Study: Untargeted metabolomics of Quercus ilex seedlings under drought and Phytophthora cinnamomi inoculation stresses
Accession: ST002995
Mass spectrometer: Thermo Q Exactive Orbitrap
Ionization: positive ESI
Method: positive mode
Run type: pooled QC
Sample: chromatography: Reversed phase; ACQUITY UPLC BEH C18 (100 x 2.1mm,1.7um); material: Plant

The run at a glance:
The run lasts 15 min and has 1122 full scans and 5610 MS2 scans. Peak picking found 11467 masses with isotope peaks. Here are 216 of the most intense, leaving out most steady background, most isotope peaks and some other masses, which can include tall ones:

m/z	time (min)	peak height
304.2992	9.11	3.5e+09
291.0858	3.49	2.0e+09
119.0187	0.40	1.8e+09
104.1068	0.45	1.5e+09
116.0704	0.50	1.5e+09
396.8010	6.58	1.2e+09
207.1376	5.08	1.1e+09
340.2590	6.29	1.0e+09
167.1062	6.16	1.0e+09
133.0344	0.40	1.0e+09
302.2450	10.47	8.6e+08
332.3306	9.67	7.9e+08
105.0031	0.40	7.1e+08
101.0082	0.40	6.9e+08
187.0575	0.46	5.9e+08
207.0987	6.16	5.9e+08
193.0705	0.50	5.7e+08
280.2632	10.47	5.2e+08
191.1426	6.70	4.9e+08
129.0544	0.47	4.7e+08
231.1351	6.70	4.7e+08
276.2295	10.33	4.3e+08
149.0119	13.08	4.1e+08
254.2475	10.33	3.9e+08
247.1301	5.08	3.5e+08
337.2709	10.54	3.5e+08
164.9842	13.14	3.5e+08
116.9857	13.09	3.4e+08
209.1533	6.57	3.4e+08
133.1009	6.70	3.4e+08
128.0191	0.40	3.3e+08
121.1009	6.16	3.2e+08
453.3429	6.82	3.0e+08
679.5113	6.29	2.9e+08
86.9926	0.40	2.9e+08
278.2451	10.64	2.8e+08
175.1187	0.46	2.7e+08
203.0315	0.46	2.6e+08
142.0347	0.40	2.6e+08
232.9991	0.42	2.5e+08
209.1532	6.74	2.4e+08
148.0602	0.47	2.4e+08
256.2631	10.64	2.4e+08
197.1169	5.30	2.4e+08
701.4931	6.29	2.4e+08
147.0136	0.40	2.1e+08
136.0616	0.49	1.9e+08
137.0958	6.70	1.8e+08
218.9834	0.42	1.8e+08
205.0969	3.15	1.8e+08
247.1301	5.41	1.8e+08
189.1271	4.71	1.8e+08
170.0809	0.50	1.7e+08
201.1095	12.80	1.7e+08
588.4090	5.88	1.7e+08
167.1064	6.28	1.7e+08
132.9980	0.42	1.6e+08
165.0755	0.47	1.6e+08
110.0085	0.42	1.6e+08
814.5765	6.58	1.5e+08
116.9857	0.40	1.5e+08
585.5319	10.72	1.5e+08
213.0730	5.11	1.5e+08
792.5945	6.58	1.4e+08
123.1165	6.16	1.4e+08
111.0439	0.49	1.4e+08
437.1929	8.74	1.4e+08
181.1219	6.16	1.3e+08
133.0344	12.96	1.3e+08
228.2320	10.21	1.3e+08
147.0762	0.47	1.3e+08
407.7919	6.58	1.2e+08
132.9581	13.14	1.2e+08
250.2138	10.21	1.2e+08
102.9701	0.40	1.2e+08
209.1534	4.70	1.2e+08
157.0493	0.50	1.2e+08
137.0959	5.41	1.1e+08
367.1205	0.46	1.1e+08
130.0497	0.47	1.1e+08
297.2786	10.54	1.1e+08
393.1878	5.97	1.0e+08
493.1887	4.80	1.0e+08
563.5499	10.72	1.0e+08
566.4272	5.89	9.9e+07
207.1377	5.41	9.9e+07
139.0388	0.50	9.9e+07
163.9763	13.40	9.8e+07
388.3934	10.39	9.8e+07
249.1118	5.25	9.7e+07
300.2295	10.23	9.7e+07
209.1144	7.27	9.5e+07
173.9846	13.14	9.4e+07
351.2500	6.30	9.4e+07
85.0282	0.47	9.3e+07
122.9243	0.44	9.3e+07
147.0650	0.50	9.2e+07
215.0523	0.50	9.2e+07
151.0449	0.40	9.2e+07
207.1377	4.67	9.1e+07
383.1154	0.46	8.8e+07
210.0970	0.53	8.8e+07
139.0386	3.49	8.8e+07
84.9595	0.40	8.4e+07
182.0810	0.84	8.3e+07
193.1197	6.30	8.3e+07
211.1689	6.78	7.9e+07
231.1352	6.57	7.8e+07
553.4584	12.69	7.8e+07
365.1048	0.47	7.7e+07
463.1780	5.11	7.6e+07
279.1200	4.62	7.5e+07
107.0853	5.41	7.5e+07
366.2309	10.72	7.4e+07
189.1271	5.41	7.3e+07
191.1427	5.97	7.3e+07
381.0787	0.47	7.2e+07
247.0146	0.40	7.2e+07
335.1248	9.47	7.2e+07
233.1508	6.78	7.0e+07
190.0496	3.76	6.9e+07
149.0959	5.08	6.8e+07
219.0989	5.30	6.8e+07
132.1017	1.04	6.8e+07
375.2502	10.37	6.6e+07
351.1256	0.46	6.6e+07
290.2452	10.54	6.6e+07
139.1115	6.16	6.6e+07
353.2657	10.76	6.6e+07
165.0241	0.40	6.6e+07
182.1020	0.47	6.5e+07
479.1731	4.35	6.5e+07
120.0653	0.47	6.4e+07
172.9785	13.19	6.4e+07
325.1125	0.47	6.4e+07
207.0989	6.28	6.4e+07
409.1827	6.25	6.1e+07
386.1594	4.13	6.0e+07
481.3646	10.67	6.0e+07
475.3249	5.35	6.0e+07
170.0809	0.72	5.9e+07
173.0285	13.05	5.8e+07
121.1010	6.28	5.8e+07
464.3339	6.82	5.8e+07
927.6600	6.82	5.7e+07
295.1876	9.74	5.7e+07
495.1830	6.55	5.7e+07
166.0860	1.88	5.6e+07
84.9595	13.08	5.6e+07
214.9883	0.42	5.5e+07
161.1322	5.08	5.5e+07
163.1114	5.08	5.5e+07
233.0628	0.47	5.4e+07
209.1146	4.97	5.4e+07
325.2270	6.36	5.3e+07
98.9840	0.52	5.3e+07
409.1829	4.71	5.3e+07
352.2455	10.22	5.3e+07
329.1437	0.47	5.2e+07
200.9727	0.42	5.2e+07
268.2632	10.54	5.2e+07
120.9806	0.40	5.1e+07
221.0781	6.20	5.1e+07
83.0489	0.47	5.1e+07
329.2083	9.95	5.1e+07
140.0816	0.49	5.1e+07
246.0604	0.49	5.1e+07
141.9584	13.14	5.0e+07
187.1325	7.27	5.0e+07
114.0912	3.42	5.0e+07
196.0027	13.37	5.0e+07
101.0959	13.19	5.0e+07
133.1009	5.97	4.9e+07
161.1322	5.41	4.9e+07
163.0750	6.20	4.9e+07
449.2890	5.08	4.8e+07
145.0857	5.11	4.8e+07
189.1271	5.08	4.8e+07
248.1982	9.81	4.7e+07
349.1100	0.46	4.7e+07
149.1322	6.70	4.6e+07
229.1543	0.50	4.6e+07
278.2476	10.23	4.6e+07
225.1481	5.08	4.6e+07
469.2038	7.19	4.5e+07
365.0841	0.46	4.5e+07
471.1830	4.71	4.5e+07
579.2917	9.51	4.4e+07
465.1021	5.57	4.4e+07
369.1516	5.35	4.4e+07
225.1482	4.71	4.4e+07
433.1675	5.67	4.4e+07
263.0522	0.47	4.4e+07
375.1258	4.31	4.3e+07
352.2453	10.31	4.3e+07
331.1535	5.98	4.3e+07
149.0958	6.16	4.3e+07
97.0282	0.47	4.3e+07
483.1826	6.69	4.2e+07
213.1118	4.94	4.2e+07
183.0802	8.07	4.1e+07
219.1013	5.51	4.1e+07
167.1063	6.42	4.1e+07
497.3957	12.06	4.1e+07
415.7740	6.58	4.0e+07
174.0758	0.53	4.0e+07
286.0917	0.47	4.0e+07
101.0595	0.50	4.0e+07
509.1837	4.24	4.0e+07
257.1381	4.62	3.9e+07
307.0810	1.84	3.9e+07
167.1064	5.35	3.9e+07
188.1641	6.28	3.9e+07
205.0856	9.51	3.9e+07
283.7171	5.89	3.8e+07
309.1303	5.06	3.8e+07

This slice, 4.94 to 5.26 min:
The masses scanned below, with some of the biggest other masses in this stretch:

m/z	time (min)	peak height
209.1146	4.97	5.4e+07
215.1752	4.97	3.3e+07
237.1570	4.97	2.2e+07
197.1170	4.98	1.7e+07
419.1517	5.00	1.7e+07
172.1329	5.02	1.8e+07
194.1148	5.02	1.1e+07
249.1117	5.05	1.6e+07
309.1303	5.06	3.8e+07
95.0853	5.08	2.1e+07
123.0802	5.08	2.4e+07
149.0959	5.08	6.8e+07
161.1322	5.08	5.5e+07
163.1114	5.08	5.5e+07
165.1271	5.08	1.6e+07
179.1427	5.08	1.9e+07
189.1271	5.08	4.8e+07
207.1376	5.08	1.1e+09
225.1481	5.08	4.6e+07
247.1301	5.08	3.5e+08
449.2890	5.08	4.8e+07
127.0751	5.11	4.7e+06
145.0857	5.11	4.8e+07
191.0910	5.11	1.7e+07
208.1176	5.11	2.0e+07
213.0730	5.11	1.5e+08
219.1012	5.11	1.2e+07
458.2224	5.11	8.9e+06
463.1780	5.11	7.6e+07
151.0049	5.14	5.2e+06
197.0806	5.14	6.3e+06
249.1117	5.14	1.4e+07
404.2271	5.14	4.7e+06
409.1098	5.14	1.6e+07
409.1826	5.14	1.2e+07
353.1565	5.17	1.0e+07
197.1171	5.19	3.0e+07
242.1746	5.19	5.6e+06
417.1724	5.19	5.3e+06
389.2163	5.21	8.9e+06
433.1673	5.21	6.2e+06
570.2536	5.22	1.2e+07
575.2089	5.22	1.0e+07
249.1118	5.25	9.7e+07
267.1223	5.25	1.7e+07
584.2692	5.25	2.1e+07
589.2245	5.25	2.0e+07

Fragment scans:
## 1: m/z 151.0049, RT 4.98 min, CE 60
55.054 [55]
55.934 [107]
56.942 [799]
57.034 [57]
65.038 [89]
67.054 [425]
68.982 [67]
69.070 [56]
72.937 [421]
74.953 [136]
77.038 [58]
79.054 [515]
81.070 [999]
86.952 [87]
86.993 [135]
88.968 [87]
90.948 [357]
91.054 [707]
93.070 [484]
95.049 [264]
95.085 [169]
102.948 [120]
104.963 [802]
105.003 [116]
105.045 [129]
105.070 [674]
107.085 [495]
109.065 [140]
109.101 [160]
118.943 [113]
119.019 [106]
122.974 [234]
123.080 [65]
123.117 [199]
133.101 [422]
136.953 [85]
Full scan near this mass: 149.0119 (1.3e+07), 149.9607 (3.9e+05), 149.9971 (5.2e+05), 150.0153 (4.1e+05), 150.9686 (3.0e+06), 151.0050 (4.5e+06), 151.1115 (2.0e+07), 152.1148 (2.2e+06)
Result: Likely inorganic or metal-containing ion. A better scan would help confirm this. The spectrum may be mixed.

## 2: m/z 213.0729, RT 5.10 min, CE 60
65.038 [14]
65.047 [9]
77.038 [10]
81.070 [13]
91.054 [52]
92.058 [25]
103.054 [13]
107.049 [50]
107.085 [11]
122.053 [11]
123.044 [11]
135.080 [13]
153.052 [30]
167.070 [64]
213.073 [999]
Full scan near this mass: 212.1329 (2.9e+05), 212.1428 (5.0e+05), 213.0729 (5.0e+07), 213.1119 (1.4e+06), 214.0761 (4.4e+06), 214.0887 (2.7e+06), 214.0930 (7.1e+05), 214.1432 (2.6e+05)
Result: Precursor loses C2H4O2 to 153.052. Ion C8H14NaO5+, likely [M+Na]+ of C8H14O5; structure open. Another ion of the same compound would help confirm this.

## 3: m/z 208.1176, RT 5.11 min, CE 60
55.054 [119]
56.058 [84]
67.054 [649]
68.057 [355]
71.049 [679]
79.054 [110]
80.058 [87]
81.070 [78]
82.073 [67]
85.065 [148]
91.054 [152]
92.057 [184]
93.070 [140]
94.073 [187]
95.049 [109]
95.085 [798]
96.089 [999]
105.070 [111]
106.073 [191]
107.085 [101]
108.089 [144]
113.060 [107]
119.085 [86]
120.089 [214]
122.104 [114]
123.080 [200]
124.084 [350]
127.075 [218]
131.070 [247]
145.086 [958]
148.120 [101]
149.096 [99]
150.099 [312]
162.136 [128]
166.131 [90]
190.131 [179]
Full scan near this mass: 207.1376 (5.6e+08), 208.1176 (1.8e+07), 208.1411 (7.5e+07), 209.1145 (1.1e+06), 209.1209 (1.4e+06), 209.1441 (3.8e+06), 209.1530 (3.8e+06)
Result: Elutes with scan 2, and together they fit one molecule, C8H14O5, as [M+Na]+ there and [M+NH4]+ here. The ion is then C8H18NO5+.

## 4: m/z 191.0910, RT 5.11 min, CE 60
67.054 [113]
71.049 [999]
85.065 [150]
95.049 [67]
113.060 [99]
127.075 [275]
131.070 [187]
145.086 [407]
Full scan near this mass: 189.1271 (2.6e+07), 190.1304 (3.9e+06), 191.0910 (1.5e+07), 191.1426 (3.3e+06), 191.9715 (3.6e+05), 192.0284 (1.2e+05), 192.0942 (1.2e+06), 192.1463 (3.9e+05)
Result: Comes out with scan 2, and the two masses fit one molecule, C8H14O5, as [M+Na]+ there and [M+H]+ here. So this ion is probably C8H15O5+.
Possible structures for C8H14O5 [M+H]+ (probability): 3-hydroxy-3-methoxycarbonyl-4-methylpentanoic acid, COC(=O)C(O)(CC(=O)O)C(C)C: 0.21; COC(=O)CC(O)(C(=O)O)C(C)C (in silico): 0.03; other: 0.76

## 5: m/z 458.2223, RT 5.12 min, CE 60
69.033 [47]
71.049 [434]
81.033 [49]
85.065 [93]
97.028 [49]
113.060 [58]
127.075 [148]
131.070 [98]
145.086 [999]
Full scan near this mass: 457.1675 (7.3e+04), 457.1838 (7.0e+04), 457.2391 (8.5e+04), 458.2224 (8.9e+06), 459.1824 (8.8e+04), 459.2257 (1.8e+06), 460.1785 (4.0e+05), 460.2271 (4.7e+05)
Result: Ion C18H36NO12+, likely [M+NH4]+ of C18H32O12; structure open. Likely class: Saccharolipids.

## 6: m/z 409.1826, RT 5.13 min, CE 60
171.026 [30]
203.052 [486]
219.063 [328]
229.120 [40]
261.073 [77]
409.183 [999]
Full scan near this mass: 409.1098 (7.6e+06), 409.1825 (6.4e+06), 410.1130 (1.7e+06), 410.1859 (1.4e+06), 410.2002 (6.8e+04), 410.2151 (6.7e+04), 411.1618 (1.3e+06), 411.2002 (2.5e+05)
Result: Ion C19H30NaO8+, likely [M+Na]+ of C19H30O8; structure open.

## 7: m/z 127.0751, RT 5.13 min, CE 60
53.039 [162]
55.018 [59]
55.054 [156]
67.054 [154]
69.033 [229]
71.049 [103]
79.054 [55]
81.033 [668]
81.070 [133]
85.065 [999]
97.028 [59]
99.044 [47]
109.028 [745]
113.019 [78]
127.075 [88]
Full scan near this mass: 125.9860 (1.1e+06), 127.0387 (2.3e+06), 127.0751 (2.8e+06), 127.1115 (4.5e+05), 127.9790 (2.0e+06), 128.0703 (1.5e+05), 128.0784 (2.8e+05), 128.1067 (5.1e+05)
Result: Precursor loses C2H2O to 85.065, C2H6O to 81.033. Ion C7H11O2+, likely [M+H]+ of C7H10O2; structure open. The spectrum may be mixed.
Possible structures for C7H10O2 [M+H]+ (probability): 2-(Ethoxymethyl)furan, CCOCc1ccco1: 0.07; 6-oxohept-3-enal, CC(=O)CC=CCC=O: 0.07; 4-hydroxyhepta-3,5-dien-2-one, CC=CC(O)=CC(C)=O: 0.07; other: 0.79

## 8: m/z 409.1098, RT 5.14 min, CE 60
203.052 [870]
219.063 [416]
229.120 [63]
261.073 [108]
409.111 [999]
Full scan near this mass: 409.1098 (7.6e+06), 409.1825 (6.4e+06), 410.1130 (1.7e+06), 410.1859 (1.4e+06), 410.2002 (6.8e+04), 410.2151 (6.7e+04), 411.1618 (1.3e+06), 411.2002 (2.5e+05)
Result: Ion C17H22NaO10+, likely [M+Na]+ of C17H22O10; structure open.

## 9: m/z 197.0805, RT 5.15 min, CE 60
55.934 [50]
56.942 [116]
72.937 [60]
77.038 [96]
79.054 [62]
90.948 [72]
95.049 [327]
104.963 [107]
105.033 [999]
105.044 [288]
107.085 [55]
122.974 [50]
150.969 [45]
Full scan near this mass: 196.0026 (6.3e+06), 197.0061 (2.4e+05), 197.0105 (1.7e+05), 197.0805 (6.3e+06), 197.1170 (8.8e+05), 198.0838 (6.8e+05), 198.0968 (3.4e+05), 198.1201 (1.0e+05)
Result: [M+H]+ of C10H12O4; best candidate, uncertain: 2,3-dihydroxypropyl benzoate, O=C(OCC(O)CO)c1ccccc1. Likely class: Benzene and substituted derivatives.
Possible structures for C10H12O4 [M+H]+ (probability): 2,3-dihydroxypropyl benzoate, O=C(OCC(O)CO)c1ccccc1: 0.52; other: 0.48

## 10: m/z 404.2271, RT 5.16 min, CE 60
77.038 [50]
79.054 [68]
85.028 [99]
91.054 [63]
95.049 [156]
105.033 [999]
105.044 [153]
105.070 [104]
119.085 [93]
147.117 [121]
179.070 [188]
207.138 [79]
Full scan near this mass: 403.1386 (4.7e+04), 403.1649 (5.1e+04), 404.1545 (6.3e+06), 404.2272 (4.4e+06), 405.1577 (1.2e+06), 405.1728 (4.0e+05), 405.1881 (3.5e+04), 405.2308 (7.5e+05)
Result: Elutes with scan 6, and together they fit one molecule, C19H30O8, as [M+Na]+ there and [M+NH4]+ here. So this ion is probably C19H34NO8+.

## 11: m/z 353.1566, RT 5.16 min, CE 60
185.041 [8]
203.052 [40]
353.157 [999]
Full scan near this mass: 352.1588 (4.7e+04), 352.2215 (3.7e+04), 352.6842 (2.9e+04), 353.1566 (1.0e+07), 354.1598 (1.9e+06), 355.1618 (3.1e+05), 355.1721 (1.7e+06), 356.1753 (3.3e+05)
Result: Ion formula probably C16H26NaO7+.
Possible structures for C16H26O7 [M+Na]+ (probability): 6-Hydroxy-2-bornanone glucoside, CC1(C)C2CC(=O)C1(C)C(OC1OC(CO)C(O)C(O)C1O)C2: 0.07; CC1(OC2OC(CO)C(O)C(O)C2O)C(=O)CC2CC1C2(C)C: 0.06; Iridodial glucoside, CC1=COC(OC2OC(CO)C(O)C(O)C2O)C2C(C)CCC12: 0.05; CC1(C)C2CC(OC3OC(CO)C(O)C(O)C3O)C1(C)CC2=O: 0.04; CC(C)C12CC1C(C)(OC1OC(CO)C(O)C(O)C1O)CC2=O: 0.04; other: 0.74

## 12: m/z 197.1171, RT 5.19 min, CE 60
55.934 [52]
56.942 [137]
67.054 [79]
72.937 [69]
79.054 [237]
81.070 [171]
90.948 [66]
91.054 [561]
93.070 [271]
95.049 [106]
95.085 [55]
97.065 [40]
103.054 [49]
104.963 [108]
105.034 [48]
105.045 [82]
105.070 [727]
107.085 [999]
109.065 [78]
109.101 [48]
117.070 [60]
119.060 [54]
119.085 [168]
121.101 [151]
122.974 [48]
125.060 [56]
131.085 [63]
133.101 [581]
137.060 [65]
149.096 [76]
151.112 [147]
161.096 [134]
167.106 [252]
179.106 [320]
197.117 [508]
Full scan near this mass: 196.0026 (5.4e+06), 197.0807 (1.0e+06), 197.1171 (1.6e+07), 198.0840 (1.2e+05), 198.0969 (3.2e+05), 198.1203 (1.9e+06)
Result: Composition C11H17O3+; not identified further.

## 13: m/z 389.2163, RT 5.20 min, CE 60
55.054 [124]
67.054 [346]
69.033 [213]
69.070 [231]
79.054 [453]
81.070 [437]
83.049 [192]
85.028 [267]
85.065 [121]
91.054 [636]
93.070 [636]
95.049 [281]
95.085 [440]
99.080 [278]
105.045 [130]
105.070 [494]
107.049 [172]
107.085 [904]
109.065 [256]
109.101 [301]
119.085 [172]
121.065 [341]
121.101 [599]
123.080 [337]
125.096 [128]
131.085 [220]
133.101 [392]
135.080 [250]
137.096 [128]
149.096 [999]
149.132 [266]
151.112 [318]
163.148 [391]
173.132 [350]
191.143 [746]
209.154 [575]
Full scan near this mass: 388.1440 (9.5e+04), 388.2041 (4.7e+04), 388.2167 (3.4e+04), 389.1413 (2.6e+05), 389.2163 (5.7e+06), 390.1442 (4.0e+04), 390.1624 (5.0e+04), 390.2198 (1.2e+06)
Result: Ion C19H33O8+, likely [M+H]+ of C19H32O8; structure open.

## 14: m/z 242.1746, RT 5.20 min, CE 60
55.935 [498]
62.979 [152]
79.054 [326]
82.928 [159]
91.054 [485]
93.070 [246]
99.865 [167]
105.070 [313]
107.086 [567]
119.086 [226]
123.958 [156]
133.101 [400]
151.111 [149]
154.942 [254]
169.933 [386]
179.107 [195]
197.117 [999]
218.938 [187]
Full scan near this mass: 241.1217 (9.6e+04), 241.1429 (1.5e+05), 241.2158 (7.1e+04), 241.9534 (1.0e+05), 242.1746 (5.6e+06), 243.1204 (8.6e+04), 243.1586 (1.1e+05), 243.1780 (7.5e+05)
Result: Precursor loses C2H7N to 197.117, C3H9NO2 to 151.111. Ion C13H24NO3+, likely [M+NH4]+ of C13H20O3; structure open.

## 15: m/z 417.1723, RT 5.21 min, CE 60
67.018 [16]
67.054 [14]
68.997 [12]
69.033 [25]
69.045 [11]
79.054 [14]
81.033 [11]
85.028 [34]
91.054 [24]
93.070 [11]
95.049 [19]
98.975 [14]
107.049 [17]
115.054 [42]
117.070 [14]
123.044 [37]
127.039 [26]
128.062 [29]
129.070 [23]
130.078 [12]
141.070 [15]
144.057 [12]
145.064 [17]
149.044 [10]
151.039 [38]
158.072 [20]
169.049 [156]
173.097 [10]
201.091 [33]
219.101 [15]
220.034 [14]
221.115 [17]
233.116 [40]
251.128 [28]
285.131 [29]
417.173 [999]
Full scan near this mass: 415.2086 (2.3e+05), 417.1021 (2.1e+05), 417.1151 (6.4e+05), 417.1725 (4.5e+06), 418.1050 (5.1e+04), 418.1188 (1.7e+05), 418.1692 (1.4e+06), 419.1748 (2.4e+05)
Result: Precursor loses C5H8O4 to 285.131. Small ions: 169.049 C8H9O4+, 127.039 C6H7O3+, 123.044 C7H7O2+, 115.054 C9H7+, 85.028 C4H5O2+. Ranked ion formulas (unconfirmed): C17H30NaO10+, score 0.38.

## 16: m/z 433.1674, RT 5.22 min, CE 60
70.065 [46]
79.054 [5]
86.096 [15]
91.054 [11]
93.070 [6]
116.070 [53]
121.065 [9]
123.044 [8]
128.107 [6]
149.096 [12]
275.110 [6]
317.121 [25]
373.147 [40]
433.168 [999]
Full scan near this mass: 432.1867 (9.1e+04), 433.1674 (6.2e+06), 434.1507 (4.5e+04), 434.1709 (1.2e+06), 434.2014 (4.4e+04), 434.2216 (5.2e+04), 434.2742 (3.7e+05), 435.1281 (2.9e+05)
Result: Precursor loses C2H4O2 to 373.147. Small ions: 149.096 C10H13O+, 116.070 C5H10NO2+, 91.054 C7H7+, 86.096 C5H12N+, 70.065 C4H8N+. Possible markers: 91.054 (benzyl or tropylium), 86.096 (leucine or isoleucine immonium), 70.065 (proline immonium).

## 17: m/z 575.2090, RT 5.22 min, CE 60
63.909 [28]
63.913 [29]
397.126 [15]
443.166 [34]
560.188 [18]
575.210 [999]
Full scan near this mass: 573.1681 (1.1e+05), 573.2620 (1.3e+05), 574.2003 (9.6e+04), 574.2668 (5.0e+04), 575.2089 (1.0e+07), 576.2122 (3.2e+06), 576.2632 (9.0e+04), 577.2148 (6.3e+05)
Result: Composition C27H36NaO12+; not identified further.

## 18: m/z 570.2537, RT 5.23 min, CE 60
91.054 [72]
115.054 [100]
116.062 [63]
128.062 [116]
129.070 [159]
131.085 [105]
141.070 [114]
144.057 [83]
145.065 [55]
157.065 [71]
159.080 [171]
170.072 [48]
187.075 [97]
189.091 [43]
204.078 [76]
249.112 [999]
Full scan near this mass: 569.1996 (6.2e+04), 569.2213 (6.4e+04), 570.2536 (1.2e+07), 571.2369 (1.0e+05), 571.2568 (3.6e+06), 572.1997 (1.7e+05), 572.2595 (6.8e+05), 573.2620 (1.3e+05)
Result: Ion C27H40NO12+, likely [M+NH4]+ of C27H36O12; structure open. Likely class: Lignan glycosides.
Possible structures for C27H36O12 [M+NH4]+ (probability): Lyoniside, COc1cc(C2c3c(cc(OC)c(O)c3OC)CC(CO)C2COC2OCC(O)C(O)C2O)cc(OC)c1O: 0.23; COc1cc(C2c3c(cc(OC)c(O)c3OC)CC(COC3OCC(O)C(O)C3O)C2CO)cc(OC)c1O (in silico): 0.06; other: 0.71

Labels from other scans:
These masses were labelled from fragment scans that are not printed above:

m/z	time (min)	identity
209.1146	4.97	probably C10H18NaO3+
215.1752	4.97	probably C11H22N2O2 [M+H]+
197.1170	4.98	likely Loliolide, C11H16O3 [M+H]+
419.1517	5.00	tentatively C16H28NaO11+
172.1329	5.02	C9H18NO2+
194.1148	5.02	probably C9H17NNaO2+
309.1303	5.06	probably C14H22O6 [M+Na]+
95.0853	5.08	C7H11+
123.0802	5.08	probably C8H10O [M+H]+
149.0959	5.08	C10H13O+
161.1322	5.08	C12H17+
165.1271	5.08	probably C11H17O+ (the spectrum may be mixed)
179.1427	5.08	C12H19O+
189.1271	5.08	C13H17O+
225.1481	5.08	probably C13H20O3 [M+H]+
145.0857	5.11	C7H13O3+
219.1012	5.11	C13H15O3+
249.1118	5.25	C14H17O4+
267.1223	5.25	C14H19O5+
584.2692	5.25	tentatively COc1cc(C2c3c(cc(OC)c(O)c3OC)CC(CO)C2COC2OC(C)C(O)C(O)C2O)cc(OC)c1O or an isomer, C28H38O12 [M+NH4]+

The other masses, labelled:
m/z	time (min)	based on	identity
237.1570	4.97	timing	probably [M+Na]+ of the molecule that gives 215.1752 (C11H22N2O2)
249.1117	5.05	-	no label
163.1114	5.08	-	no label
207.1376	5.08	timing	probably [M+H-H2O]+ of the molecule that gives 225.1481 (C13H20O3)
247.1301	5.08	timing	probably [M+Na]+ of the molecule that gives 225.1481 (C13H20O3)
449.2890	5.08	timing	probably [2M+H]+ of the molecule that gives 225.1481 (C13H20O3)
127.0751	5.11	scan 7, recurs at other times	probably C7H10O2 [M+H]+ (the spectrum may be mixed) (perhaps background, or a peak's tail)
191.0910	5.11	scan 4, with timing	probably [M+H]+ of the molecule that gives 213.0730 (C8H14O5)
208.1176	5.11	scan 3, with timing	probably [M+NH4]+ of the molecule that gives 213.0730 (C8H14O5)
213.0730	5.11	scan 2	probably C8H14O5 [M+Na]+
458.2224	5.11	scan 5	probably C18H32O12 [M+NH4]+
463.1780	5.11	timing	probably [M+Na]+ of the molecule that gives 458.2224 (C18H32O12)
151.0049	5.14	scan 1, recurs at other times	probably an inorganic or metal-containing ion (perhaps background, or a peak's tail)
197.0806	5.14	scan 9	tentatively 2,3-dihydroxypropyl benzoate, C10H12O4 [M+H]+
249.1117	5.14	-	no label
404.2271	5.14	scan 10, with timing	probably [M+NH4]+ of the molecule that gives 409.1826 (C19H30O8)
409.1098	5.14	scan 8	probably C17H22O10 [M+Na]+
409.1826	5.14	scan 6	probably C19H30O8 [M+Na]+
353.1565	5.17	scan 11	tentatively C16H26NaO7+
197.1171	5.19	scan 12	C11H17O3+
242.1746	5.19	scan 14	probably C13H20O3 [M+NH4]+
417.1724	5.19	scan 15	no label
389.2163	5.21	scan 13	probably C19H32O8 [M+H]+
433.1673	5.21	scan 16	no label
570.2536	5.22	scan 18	probably C27H36O12 [M+NH4]+
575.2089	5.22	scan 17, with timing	probably [M+Na]+ of the molecule that gives 570.2536 (C27H36O12)
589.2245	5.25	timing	probably [M+Na]+ of the molecule that gives 584.2692 (C28H38O12)

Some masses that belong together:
- At 4.97 min, 2 masses probably come from one molecule, C11H22N2O2: 215.1752 [M+H]+ and 237.1570 [M+Na]+.
- At 5.08 min, 4 masses probably come from one molecule, C13H20O3: 225.1481 [M+H]+, 247.1301 [M+Na]+, 207.1376 [M+H-H2O]+ and 449.2890 [2M+H]+.
- At 5.11 min, 3 masses probably come from one molecule, C8H14O5: 213.0730 [M+Na]+, 191.0910 [M+H]+ and 208.1176 [M+NH4]+.
- At 5.11 min, 2 masses probably come from one molecule, C18H32O12: 458.2224 [M+NH4]+ and 463.1780 [M+Na]+.
- At 5.14 min, 2 masses probably come from one molecule, C19H30O8: 409.1826 [M+Na]+ and 404.2271 [M+NH4]+.
- At 5.22 min, 2 masses probably come from one molecule, C27H36O12: 570.2536 [M+NH4]+ and 575.2089 [M+Na]+.
- At 5.25 min, 2 masses probably come from one molecule, tentatively COc1cc(C2c3c(cc(OC)c(O)c3OC)CC(CO)C2COC2OC(C)C(O)C(O)C2O)cc(OC)c1O or an isomer (C28H38O12): 584.2692 [M+NH4]+ and 589.2245 [M+Na]+.